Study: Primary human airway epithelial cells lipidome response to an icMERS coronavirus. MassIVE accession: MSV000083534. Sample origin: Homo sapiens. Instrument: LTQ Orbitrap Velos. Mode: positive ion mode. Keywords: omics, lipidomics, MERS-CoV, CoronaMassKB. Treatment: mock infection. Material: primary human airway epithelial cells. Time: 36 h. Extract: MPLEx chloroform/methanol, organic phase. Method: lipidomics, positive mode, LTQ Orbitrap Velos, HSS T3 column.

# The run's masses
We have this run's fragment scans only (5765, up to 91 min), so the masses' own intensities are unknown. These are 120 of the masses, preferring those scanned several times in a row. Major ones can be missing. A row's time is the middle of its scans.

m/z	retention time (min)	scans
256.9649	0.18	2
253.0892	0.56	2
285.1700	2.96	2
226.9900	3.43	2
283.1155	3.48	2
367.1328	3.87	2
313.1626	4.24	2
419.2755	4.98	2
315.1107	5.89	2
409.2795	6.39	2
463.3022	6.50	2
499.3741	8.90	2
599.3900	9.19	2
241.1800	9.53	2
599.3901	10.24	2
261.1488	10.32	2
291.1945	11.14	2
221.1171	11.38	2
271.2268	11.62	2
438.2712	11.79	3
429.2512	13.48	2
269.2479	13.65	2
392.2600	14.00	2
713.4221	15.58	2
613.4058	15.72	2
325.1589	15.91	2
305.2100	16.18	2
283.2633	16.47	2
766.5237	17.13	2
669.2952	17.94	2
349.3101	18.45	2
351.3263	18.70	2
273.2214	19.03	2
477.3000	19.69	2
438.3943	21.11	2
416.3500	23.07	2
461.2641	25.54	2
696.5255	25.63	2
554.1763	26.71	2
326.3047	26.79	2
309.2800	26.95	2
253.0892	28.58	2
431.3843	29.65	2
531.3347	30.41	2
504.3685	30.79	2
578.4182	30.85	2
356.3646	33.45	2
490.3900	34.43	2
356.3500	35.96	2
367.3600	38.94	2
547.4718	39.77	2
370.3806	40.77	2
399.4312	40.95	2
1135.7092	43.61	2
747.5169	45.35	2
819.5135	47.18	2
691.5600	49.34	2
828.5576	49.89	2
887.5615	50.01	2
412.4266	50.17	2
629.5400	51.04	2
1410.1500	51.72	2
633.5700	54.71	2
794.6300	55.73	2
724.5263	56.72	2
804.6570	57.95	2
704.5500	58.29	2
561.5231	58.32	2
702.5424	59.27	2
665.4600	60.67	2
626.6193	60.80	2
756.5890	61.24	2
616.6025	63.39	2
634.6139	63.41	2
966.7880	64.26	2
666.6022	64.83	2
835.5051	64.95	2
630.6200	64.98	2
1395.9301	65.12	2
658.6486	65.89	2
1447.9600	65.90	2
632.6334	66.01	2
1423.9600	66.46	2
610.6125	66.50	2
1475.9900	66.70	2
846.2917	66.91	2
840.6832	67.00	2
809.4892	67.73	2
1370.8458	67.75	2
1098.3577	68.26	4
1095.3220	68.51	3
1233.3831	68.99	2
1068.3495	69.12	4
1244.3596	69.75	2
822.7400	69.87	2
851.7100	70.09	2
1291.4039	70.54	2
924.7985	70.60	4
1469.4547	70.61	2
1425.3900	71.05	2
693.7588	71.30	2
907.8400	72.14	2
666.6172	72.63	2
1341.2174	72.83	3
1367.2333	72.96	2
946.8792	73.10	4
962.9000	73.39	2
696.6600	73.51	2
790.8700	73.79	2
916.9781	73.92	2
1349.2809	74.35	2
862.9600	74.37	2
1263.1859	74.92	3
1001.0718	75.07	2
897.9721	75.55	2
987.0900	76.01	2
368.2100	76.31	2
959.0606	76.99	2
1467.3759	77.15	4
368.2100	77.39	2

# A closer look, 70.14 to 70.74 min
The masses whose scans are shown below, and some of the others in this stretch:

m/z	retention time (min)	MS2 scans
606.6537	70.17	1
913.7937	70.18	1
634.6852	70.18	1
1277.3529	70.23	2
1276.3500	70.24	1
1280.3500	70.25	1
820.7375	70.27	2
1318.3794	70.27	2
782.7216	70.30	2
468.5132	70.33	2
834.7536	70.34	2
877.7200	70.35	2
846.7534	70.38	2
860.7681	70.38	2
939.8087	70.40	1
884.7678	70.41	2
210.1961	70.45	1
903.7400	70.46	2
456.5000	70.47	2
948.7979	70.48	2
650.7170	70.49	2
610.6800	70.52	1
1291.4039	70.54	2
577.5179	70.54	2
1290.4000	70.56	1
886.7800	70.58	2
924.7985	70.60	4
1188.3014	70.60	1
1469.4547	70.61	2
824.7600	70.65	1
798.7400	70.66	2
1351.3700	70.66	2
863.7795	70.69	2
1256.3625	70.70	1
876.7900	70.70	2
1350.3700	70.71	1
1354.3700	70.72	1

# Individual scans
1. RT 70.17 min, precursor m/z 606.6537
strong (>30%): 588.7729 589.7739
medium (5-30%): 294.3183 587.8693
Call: Likely inorganic or metal-containing ion. This scan alone may not settle the call. Estimated probability 0.78.

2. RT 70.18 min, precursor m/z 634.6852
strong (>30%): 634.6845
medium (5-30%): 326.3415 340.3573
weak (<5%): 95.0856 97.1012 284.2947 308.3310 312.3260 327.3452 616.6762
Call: Tentative formulas, best first: C43H88NO+ 0.85. The first would be C43H87NO as [M+H]+. Under C43H88NO+: peaks explained: 340.3573 C22H46NO+, 326.3415 C21H44NO+, 312.3260 C20H42NO+, 284.2947 C18H38NO+.

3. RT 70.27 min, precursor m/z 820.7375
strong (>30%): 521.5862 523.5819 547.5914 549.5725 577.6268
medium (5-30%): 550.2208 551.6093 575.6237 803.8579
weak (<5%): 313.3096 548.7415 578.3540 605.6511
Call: The ion is C51H98NO6+. This scan alone may not settle the call.

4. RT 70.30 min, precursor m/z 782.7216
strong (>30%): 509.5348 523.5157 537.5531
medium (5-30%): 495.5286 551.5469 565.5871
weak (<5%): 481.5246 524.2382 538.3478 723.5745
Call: Ion formula probably C48H96NO6+. This scan alone may not settle the call.

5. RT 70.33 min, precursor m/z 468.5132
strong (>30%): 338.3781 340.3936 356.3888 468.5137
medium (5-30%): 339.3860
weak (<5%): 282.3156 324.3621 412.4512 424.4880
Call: C31H66NO+; most likely C31H66NO as [M]+. No structure assigned. Estimated probability 0.85.
Fragment ions:
468.5137 = C31H66NO+ precursor
424.4880 = C29H62N+ (loss of C2H4O)
412.4512 = C27H58NO+ (loss of C4H8)
356.3888 = C23H50NO+
340.3936 = C23H50N+
338.3781 = C23H48N+

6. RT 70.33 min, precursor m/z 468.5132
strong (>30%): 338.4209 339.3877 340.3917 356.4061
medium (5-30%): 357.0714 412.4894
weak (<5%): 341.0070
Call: The ion is C31H66NO+. This scan alone may not settle the call. Some main peaks are unassigned, so the spectrum may be mixed.

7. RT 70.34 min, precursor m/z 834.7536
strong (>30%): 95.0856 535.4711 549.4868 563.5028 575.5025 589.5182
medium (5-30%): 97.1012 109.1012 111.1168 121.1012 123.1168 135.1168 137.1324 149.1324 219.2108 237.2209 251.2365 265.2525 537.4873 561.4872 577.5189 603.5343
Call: Lipid: TG 49:2 (C52H96O6, [M+NH4]+).
Fragment ions:
603.5343 = C39H71O4+
589.5182 = C38H69O4+
577.5189 = C37H69O4+
575.5025 = C37H67O4+
563.5028 = C36H67O4+
561.4872 = C36H65O4+
549.4868 = C35H65O4+
537.4873 = C34H65O4+
535.4711 = C34H63O4+
265.2525 = C18H33O+
251.2365 = C17H31O+
237.2209 = C16H29O+
219.2108 = C16H27+
149.1324 = C11H17+
137.1324 = C10H17+
135.1168 = C10H15+
123.1168 = C9H15+
121.1012 = C9H13+
111.1168 = C8H15+
109.1012 = C8H13+
97.1012 = C7H13+
95.0856 = C7H11+

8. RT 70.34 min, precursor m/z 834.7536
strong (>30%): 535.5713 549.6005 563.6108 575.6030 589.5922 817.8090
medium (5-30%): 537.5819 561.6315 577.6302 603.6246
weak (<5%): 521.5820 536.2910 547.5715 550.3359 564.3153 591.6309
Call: Ion formula probably C52H100NO6+. Estimated probability 0.55.
Fragment ions:
589.5922 = C40H77O2+
577.6302 = C40H81O+
563.6108 = C39H79O+
561.6315 = C40H81+
549.6005 = C38H77O+

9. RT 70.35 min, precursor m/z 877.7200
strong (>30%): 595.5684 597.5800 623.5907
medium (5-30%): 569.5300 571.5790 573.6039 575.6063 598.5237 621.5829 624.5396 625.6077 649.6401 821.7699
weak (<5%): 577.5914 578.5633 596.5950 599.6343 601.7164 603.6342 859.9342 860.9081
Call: C55H98NaO6+; most likely C55H98O6 as [M+Na]+. No structure assigned. Estimated probability 0.87. Likely class: Glycerolipids. This scan alone may not settle the call.
Fragment ions:
597.5800 = C38H77O4+
595.5684 = C38H75O4+

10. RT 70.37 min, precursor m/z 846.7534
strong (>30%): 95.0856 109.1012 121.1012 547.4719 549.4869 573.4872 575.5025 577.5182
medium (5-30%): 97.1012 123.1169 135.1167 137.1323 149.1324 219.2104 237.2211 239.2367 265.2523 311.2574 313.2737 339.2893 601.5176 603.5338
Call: Lipid: TG 50:3 (C53H96O6, [M+NH4]+). Sum composition; the individual chains are not resolved.
Fragment ions:
603.5338 = C39H71O4+
601.5176 = C39H69O4+
577.5182 = C37H69O4+
575.5025 = C37H67O4+
573.4872 = C37H65O4+
549.4869 = C35H65O4+
547.4719 = C35H63O4+
339.2893 = C21H39O3+
313.2737 = C19H37O3+
311.2574 = C19H35O3+
265.2523 = C18H33O+
239.2367 = C16H31O+
237.2211 = C16H29O+
219.2104 = C16H27+
149.1324 = C11H17+
137.1323 = C10H17+
135.1167 = C10H15+
123.1169 = C9H15+
121.1012 = C9H13+
109.1012 = C8H13+
97.1012 = C7H13+
95.0856 = C7H11+

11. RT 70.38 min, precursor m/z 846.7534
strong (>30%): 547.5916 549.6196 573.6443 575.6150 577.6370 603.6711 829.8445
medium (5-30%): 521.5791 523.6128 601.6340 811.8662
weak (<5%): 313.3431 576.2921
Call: Ion formula probably C53H100NO6+. Estimated probability 0.79.
Fragment ions:
575.6150 = C40H79O+

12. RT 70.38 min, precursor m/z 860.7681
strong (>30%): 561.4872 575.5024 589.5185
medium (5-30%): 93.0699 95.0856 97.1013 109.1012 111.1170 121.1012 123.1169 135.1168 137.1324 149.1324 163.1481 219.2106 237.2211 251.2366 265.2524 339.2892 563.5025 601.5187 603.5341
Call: [M+NH4]+ of TG 51:3, C54H98O6 (rule-based lipid annotation).
Fragment ions:
603.5341 = C39H71O4+
601.5187 = C39H69O4+
589.5185 = C38H69O4+
575.5024 = C37H67O4+
563.5025 = C36H67O4+
561.4872 = C36H65O4+
339.2892 = C21H39O3+
265.2524 = C18H33O+
251.2366 = C17H31O+
237.2211 = C16H29O+
219.2106 = C16H27+
163.1481 = C12H19+
149.1324 = C11H17+
137.1324 = C10H17+
135.1168 = C10H15+
123.1169 = C9H15+
121.1012 = C9H13+
111.1170 = C8H15+
109.1012 = C8H13+
97.1013 = C7H13+
95.0856 = C7H11+
93.0699 = C7H9+

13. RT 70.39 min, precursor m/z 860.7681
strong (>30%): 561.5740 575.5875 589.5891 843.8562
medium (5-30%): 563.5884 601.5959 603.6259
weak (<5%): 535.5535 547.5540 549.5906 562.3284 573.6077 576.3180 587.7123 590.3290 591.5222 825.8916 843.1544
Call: Ion formula probably C54H102NO6+.

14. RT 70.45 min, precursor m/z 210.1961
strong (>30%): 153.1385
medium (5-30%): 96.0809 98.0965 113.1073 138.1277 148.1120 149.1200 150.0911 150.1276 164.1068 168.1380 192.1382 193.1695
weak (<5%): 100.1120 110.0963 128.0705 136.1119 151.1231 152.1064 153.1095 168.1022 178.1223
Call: C12H24N3+; most likely C12H23N3 as [M+H]+. No structure assigned. Estimated probability 0.84.
Fragment ions:
193.1695 = C12H21N2+ (loss of NH3)
153.1385 = C9H17N2+ (loss of C3H7N)
151.1231 = C9H15N2+ (loss of C3H9N)
150.1276 = C10H16N+ (loss of C2H8N2)
138.1277 = C9H16N+ (loss of C3H8N2)
136.1119 = C9H14N+ (loss of C3H10N2)
113.1073 = C6H13N2+ (loss of C6H11N)
98.0965 = C6H12N+
96.0809 = C6H10N+

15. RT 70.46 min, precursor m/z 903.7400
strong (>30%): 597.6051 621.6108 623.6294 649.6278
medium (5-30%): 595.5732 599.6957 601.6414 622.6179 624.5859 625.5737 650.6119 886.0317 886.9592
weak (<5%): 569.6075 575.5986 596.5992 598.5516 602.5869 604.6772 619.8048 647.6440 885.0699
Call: Ion formula probably C54H99N2O8+. Estimated probability 0.53.
Fragment ions:
625.5737 = C39H77O5+
624.5859 = C43H76O2+•
623.6294 = C41H83O3+
621.6108 = C43H77N2+
601.6414 = C41H81N2+
595.5732 = C37H75N2O3+

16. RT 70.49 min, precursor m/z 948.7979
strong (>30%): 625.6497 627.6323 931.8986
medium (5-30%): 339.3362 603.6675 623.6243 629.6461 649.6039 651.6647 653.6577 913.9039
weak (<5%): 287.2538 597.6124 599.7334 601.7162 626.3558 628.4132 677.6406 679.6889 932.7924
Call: Ion formula probably C61H106NO6+. Estimated probability 0.74.
Fragment ions:
653.6577 = C46H85O+
651.6647 = C43H87O3+
625.6497 = C41H85O3+

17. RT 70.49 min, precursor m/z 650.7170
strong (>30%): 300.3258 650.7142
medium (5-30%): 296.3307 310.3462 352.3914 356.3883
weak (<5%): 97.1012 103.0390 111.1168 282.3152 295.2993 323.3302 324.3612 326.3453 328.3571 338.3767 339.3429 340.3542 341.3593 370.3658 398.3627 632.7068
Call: Tentative formulas, best first: C44H92NO+ 0.71. The first would be C44H91NO as [M+H]+. Under C44H92NO+: peaks explained: 632.7068 C44H90N+, 356.3883 C23H50NO+, 352.3914 C24H50N+, 338.3767 C23H48N+, 328.3571 C21H46NO+, 323.3302 C22H43O+, 310.3462 C21H44N+, 300.3258 C19H42NO+, 296.3307 C20H42N+, 295.2993 C20H39O+, 282.3152 C19H40N+.

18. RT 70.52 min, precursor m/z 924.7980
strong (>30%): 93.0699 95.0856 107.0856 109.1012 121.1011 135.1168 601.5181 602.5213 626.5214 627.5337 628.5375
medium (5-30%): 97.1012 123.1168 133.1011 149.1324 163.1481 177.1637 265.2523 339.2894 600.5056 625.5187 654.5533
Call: Lipid: TG 56:6 (C59H102O6, [M+NH4]+).
Fragment ions:
654.5533 = C43H74O4+•
627.5337 = C41H71O4+
625.5187 = C41H69O4+
601.5181 = C39H69O4+
339.2894 = C21H39O3+
265.2523 = C18H33O+
177.1637 = C13H21+
163.1481 = C12H19+
149.1324 = C11H17+
135.1168 = C10H15+
133.1011 = C10H13+
123.1168 = C9H15+
121.1011 = C9H13+
109.1012 = C8H13+
107.0856 = C8H11+
97.1012 = C7H13+
95.0856 = C7H11+
93.0699 = C7H9+

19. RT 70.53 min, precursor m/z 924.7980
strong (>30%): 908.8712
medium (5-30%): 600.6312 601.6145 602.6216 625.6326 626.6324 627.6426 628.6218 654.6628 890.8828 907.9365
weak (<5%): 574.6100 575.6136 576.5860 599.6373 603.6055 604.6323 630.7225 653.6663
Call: Ion formula probably C59H106NO6+. Some main peaks are unassigned, so the spectrum may be mixed.

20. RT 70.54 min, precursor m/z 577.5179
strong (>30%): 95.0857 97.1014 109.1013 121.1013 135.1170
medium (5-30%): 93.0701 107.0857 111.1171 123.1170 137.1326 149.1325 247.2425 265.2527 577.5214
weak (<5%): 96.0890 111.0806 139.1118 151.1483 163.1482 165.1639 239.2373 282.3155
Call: The ion is C37H69O4+. Estimated probability 1.00. Likely class: Glycerolipids.
Fragment ions:
577.5214 = C37H69O4+ precursor
265.2527 = C18H33O+
247.2425 = C18H31+
239.2373 = C16H31O+
163.1482 = C12H19+
151.1483 = C11H19+
149.1325 = C11H17+
137.1326 = C10H17+
135.1170 = C10H15+
123.1170 = C9H15+
121.1013 = C9H13+
111.1171 = C8H15+
109.1013 = C8H13+
107.0857 = C8H11+
97.1014 = C7H13+
95.0857 = C7H11+
93.0701 = C7H9+

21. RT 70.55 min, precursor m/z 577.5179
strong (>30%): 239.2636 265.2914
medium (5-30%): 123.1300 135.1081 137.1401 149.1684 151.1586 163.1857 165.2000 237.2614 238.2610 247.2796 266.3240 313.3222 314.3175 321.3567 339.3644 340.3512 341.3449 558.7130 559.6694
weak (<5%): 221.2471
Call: Ion formula probably C37H69O4+.

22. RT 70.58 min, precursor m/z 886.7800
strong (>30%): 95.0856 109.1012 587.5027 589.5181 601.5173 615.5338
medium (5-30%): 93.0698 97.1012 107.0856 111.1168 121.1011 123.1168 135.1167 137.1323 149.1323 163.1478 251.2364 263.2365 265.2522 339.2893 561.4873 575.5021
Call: [M+NH4]+ of TG 53:4, C56H100O6 (rule-based lipid annotation). Only the total of carbons and double bonds is known.
Fragment ions:
615.5338 = C40H71O4+
601.5173 = C39H69O4+
589.5181 = C38H69O4+
587.5027 = C38H67O4+
575.5021 = C37H67O4+
561.4873 = C36H65O4+
339.2893 = C21H39O3+
265.2522 = C18H33O+
263.2365 = C18H31O+
251.2364 = C17H31O+
163.1478 = C12H19+
149.1323 = C11H17+
137.1323 = C10H17+
135.1167 = C10H15+
123.1168 = C9H15+
121.1011 = C9H13+
111.1168 = C8H15+
109.1012 = C8H13+
107.0856 = C8H11+
97.1012 = C7H13+
95.0856 = C7H11+
93.0698 = C7H9+

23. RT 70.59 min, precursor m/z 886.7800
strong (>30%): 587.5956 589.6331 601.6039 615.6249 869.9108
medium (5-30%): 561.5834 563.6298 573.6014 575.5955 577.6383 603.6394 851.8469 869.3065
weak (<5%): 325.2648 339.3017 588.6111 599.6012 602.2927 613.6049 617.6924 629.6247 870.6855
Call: The ion is C56H104NO6+. This scan alone may not settle the call.

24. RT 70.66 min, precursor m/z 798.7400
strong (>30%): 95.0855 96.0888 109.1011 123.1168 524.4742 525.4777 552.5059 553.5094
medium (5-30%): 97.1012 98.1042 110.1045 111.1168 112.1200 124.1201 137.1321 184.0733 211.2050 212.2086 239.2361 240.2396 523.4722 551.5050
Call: Small ions: 137.1321 C10H17+, 123.1168 C9H15+, 111.1168 C8H15+, 109.1011 C8H13+, 97.1012 C7H13+, 95.0855 C7H11+.

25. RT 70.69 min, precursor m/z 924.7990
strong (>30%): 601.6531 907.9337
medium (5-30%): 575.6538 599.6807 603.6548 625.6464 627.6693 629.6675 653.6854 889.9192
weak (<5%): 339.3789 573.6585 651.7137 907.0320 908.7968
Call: Ion formula probably C59H106NO6+.

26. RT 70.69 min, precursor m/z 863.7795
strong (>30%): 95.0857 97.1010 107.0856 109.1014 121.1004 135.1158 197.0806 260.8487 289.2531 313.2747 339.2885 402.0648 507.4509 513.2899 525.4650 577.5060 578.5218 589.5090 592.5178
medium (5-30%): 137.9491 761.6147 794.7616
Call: Ion formula probably C53H103N2O6+. Another ion of the same compound would help confirm this. Estimated probability 0.85.
Fragment ions:
794.7616 = C50H100NO5+ (loss of C3H3NO)
592.5178 = C36H68N2O4+•
589.5090 = C37H67NO4+•
577.5060 = C36H67NO4+•
525.4650 = C31H61N2O4+
507.4509 = C31H59N2O3+
339.2885 = C21H39O3+
313.2747 = C19H37O3+
289.2531 = C20H33O+
197.0806 = C10H13O4+
135.1158 = C10H15+
121.1004 = C9H13+
109.1014 = C8H13+
107.0856 = C8H11+
97.1010 = C7H13+
95.0857 = C7H11+

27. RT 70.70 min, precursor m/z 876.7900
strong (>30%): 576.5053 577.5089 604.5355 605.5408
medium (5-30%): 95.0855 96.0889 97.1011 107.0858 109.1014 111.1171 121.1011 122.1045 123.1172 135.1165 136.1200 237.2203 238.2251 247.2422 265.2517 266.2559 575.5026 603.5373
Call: Small ions: 135.1165 C10H15+, 123.1172 C9H15+, 121.1011 C9H13+, 111.1171 C8H15+, 109.1014 C8H13+, 107.0858 C8H11+, 97.1011 C7H13+, 95.0855 C7H11+.

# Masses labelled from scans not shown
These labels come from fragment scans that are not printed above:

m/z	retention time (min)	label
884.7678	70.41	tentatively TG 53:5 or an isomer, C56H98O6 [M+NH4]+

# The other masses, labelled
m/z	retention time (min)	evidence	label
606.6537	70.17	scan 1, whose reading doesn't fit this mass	unassigned
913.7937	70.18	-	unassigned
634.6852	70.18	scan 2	unassigned
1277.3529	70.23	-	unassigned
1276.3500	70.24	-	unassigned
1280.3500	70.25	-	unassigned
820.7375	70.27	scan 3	probably C51H98NO6+
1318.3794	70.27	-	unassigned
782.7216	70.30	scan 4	tentatively C48H96NO6+
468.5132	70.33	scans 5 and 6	probably C31H66NO [M]+
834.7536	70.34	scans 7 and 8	TG 49:2, C52H96O6 [M+NH4]+
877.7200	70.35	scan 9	probably C55H98O6 [M+Na]+
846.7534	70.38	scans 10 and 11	TG 50:3, C53H96O6 [M+NH4]+
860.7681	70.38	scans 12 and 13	TG 51:3, C54H98O6 [M+NH4]+
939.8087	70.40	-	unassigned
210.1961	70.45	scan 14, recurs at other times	probably C12H23N3 [M+H]+ (perhaps background, or a peak's tail)
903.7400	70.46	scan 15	tentatively C54H99N2O8+
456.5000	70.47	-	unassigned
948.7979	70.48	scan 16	tentatively C61H106NO6+
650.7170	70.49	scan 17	unassigned
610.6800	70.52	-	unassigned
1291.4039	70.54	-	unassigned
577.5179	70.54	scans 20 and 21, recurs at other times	C37H69O4+ (perhaps background, or a peak's tail)
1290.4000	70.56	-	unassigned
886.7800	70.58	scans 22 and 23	TG 53:4, C56H100O6 [M+NH4]+
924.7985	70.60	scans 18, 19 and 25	TG 56:6, C59H102O6 [M+NH4]+
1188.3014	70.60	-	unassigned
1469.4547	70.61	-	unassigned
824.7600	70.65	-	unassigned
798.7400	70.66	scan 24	unassigned
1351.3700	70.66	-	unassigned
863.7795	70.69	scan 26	tentatively C53H103N2O6+
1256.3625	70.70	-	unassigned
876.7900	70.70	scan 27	unassigned
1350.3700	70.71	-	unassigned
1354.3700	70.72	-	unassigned